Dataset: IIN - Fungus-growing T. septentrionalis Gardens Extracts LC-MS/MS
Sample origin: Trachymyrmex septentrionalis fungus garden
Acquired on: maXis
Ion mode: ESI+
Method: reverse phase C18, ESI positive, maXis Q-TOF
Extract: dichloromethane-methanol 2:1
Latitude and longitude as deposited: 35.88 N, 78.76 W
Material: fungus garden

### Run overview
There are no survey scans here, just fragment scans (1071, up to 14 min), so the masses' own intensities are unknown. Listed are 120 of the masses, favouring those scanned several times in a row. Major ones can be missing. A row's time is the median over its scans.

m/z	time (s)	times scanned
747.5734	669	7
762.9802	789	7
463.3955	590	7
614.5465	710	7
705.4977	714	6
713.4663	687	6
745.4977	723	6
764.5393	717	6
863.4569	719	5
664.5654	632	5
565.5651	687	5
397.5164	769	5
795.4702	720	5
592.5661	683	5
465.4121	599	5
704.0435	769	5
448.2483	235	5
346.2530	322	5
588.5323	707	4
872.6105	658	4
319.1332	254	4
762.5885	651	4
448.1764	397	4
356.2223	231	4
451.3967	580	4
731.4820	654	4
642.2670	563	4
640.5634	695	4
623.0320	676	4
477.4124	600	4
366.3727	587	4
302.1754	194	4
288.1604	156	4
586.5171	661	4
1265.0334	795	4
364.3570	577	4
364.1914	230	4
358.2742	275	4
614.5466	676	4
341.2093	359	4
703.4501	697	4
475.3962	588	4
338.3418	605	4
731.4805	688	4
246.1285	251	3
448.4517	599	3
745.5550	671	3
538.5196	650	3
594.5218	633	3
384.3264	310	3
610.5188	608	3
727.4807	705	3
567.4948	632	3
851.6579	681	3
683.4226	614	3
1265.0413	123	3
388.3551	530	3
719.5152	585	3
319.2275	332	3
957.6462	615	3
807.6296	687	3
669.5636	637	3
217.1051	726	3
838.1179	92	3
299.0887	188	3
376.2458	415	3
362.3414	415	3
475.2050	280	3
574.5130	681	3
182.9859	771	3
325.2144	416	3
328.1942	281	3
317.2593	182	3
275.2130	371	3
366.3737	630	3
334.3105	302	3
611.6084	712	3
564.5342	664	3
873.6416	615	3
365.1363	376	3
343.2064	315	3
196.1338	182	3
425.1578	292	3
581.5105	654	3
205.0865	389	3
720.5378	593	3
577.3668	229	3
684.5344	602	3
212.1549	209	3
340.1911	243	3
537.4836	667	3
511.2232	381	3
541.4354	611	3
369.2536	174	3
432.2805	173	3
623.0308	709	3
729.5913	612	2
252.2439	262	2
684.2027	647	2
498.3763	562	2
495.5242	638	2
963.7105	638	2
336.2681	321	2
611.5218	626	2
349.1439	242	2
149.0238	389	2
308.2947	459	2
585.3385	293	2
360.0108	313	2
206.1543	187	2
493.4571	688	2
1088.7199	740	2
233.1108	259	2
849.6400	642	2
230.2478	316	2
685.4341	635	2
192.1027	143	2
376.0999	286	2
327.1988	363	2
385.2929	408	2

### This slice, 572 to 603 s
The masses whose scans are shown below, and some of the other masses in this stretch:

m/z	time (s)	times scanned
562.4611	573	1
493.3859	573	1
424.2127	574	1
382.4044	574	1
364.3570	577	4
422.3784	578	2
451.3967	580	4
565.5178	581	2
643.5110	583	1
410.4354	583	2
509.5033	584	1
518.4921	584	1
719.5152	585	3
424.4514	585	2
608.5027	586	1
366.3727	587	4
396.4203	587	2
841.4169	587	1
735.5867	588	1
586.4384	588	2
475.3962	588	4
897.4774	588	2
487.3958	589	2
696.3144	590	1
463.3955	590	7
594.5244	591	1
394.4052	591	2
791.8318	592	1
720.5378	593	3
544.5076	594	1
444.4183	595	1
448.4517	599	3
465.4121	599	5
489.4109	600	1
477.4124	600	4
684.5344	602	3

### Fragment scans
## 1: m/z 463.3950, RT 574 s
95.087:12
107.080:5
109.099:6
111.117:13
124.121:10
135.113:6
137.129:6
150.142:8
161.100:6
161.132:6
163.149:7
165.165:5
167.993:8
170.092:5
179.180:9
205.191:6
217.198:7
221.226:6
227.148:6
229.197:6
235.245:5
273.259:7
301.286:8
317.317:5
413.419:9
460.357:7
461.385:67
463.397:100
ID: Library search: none. No confident formula. Small ions: 165.165 C12H21+, 163.149 C12H19+, 161.132 C12H17+, 111.117 C8H15+, 95.087 C7H11+.

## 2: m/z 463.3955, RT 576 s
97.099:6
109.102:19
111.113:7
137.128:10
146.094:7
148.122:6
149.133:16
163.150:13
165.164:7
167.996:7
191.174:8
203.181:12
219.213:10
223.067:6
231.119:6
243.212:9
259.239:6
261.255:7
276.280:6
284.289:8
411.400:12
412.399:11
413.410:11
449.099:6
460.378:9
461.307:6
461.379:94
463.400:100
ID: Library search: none. No confident formula. Small ions: 165.164 C12H21+, 149.133 C11H17+, 109.102 C8H13+.

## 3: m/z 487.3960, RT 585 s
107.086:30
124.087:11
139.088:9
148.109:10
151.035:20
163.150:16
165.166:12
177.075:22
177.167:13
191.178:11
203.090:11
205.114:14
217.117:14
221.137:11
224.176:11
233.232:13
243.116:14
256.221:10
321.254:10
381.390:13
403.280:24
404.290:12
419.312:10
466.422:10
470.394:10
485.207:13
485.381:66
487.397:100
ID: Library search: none. No confident formula. Small ions: 107.086 C8H11+.

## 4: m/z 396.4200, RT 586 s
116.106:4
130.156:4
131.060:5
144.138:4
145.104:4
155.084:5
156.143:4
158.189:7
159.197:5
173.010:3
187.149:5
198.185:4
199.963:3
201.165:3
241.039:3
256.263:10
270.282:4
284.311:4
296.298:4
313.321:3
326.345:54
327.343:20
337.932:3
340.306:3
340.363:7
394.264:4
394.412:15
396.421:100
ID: Ion formula probably C26H54NO+.

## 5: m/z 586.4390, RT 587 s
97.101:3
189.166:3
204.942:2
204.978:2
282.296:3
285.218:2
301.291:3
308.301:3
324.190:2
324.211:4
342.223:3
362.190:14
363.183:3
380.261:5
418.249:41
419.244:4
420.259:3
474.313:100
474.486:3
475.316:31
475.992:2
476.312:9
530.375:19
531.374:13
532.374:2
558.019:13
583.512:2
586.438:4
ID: Peaks explained: 530.375 C32H53NO3P+, 474.313 C28H45NO3P+, 418.249 C24H37NO3P+, 362.190 C20H29NO3P+. Ion C36H61NO3P+, likely [M+H]+ of C36H60NO3P; structure open. Confidence 0.78. Likely class: Benzene and substituted derivatives.
Possible structures for C36H60NO3P [M+H]+ (probability):
- CCCCN(CCCC)P(=O)(Oc1ccc(C(C)(C)C)cc1C(C)(C)C)Oc1ccc(C(C)(C)C)cc1C(C)(C)C (in silico) 0.11
- CC(C)(C)c1cc(C(C)(C)C)c(OP(N)(=O)Oc2c(C(C)(C)C)cc(C(C)(C)C)cc2C(C)(C)C)c(C(C)(C)C)c1 (in silico) 0.03
- other 0.86

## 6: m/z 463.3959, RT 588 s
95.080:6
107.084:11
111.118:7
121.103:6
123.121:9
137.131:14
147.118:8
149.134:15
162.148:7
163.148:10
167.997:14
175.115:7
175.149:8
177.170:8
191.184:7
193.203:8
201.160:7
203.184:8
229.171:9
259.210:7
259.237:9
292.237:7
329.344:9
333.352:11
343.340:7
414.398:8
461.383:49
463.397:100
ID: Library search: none. No confident formula. Small ions: 163.148 C12H19+, 162.148 C8H20NO2+, 147.118 C11H15+, 111.118 C8H15+.

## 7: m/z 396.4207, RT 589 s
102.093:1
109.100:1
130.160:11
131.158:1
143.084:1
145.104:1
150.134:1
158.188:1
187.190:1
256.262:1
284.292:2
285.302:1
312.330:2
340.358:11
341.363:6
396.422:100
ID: Ion C26H54NO+, likely [M+H]+ of C26H53NO; structure open. Confidence 0.95.
Possible structures for C26H53NO [M+H]+ (probability):
- N,N-dibutyloctadecanamide, CCCCCCCCCCCCCCCCCC(=O)N(CCCC)CCCC 0.24
- N,N-bis(2-methylpropyl)octadecanamide, CCCCCCCCCCCCCCCCCC(=O)N(CC(C)C)CC(C)C 0.21
- N,N-di(butan-2-yl)octadecanamide, CCCCCCCCCCCCCCCCCC(=O)N(C(C)CC)C(C)CC 0.04
- other 0.51

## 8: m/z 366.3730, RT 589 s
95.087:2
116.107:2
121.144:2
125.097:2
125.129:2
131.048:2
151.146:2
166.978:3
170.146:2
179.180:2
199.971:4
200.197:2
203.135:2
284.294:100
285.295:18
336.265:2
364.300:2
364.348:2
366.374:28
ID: Ion formula probably C24H48NO+. A better scan would help confirm this. Confidence 0.77.

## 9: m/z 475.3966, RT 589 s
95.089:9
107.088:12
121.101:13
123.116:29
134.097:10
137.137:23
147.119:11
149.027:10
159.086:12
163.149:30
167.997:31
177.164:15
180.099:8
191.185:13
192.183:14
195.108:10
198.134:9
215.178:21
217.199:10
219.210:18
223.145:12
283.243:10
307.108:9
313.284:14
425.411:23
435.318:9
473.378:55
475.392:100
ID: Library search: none. No confident formula. Small ions: 134.097 C9H12N+, 121.101 C9H13+.

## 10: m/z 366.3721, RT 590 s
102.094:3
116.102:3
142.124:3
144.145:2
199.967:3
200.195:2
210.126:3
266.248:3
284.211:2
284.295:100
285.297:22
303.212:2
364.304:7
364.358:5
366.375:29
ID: Ion formula probably C24H48NO+. A better scan would help confirm this. Confidence 0.77.

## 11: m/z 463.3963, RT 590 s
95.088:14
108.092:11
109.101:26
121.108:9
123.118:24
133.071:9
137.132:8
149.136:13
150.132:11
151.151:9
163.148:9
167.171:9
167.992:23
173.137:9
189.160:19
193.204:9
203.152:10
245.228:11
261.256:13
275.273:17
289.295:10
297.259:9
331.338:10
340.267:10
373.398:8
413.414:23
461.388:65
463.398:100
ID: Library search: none. No confident formula. Small ions: 123.118 C9H15+, 109.101 C8H13+.

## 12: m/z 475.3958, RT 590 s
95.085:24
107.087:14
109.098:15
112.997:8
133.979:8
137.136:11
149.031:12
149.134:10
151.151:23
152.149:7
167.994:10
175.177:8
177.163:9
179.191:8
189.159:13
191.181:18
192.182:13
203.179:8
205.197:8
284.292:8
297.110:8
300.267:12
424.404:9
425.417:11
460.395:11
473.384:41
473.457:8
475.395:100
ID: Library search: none. No confident formula. Small ions: 95.085 C7H11+.

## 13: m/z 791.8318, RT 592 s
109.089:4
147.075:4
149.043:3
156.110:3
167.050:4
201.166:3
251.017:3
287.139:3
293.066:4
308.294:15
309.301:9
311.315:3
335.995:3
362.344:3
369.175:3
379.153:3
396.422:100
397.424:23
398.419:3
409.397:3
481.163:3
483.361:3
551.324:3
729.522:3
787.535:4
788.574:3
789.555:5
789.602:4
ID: Elutes with scan 7, and together they fit one molecule, C26H53NO, as [M+H]+ there and [2M+H]+ here. So this ion is probably C52H107N2O2+.

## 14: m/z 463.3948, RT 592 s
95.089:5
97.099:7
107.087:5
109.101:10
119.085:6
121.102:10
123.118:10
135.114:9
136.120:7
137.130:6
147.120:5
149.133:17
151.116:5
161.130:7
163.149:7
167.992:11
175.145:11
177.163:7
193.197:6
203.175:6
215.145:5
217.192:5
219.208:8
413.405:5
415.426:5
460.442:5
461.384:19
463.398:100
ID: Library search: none. No confident formula. Small ions: 163.149 C12H19+, 149.133 C11H17+, 123.118 C9H15+, 121.102 C9H13+, 109.101 C8H13+.

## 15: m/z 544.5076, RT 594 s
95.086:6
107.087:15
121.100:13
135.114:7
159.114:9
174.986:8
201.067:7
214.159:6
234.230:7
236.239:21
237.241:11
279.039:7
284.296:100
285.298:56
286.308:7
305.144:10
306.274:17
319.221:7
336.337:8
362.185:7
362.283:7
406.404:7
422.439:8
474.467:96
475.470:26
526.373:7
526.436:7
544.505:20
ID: Assigned ions: 474.467 C32H60NO+, 284.296 C18H38NO+, 236.239 C16H30N+, 107.087 C8H11+. Ion formula probably C36H66NO2+. Confidence 0.57.

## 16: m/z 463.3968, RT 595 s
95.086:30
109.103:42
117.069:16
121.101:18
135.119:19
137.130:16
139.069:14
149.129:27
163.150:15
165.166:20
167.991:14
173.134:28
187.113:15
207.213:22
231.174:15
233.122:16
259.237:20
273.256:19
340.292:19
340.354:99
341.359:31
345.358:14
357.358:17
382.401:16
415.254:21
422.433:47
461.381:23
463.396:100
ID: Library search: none. No confident formula. Small ions: 121.101 C9H13+, 95.086 C7H11+.

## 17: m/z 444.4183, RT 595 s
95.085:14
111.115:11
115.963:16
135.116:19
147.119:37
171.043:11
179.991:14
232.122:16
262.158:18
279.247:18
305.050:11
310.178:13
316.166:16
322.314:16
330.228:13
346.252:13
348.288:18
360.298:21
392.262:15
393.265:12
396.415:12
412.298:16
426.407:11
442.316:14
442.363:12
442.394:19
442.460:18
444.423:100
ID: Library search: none. No confident formula. Mass differences fit H2O to 426.407, CH4S to 396.415. Small ions: 111.115 C8H15+.

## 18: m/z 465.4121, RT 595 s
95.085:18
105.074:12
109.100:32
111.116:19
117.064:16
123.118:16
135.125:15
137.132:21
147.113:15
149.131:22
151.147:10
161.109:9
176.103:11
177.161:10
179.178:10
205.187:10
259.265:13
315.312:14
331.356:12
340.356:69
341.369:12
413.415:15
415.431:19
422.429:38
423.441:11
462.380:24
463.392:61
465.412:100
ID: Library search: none. No confident formula. Small ions: 137.132 C10H17+, 123.118 C9H15+, 117.064 C4H9N2O2+, 111.116 C8H15+, 95.085 C7H11+.

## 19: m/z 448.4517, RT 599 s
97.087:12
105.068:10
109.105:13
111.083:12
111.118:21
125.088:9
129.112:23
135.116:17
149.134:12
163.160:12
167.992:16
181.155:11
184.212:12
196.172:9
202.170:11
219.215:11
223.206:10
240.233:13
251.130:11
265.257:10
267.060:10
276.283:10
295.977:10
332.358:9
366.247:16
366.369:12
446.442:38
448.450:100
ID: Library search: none. No confident formula. Small ions: 129.112 C5H13N4+, 111.118 C8H15+.

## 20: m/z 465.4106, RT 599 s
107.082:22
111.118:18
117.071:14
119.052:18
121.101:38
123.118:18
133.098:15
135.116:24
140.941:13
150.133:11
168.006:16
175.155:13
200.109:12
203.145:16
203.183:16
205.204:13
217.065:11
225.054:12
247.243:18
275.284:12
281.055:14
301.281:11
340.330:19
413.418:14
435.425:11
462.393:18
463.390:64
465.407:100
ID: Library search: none. Ranked ion formulas (unconfirmed): C33H53O+, score 0.25. Small ions: 121.101 C9H13+.

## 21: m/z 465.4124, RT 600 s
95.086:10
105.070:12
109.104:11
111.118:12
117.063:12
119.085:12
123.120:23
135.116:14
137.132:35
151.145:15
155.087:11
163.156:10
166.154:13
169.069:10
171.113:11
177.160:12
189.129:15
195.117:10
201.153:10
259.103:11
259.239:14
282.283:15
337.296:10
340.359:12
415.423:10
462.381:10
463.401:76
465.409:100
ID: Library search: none. No confident formula. Small ions: 163.156 C6H19N4O+, 155.087 C12H11+, 105.070 C8H9+, 95.086 C7H11+.

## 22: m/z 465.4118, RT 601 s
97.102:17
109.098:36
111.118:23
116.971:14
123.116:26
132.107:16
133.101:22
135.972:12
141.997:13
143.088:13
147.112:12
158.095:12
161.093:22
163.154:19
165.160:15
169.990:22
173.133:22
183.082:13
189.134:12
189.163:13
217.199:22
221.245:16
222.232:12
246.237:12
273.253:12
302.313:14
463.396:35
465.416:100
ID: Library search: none. No confident formula. Small ions: 173.133 C13H17+, 147.112 C6H15N2O2+, 133.101 C10H13+, 111.118 C8H15+, 97.102 C7H13+.

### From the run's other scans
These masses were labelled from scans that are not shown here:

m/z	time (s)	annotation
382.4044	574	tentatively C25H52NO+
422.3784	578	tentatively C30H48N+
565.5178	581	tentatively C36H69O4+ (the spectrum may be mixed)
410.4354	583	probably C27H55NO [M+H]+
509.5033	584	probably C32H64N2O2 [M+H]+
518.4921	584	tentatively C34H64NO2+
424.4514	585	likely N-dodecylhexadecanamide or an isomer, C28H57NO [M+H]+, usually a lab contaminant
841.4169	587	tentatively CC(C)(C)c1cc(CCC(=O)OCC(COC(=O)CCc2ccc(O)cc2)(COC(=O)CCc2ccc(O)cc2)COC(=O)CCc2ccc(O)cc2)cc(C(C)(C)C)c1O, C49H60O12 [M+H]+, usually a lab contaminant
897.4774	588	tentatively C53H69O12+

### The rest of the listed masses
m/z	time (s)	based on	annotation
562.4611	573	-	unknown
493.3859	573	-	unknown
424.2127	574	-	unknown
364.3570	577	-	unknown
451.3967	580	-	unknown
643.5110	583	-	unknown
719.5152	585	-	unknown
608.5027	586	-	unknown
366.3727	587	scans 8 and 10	tentatively C24H48NO+
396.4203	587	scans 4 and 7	probably C26H53NO [M+H]+
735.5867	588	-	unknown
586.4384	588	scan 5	probably C36H60NO3P [M+H]+
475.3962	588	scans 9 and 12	unknown
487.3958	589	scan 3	unknown
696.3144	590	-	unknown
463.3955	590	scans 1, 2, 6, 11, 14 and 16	unknown
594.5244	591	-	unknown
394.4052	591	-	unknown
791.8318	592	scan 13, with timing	probably [2M+H]+ of the molecule that gives 396.4203 (C26H53NO)
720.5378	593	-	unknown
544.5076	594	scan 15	tentatively C36H66NO2+
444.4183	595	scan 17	unknown
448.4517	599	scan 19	unknown
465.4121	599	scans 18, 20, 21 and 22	unknown
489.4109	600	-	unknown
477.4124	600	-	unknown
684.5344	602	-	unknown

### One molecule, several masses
- At 587 s, 2 masses probably come from one molecule, C26H53NO: 396.4203 [M+H]+ and 791.8318 [2M+H]+.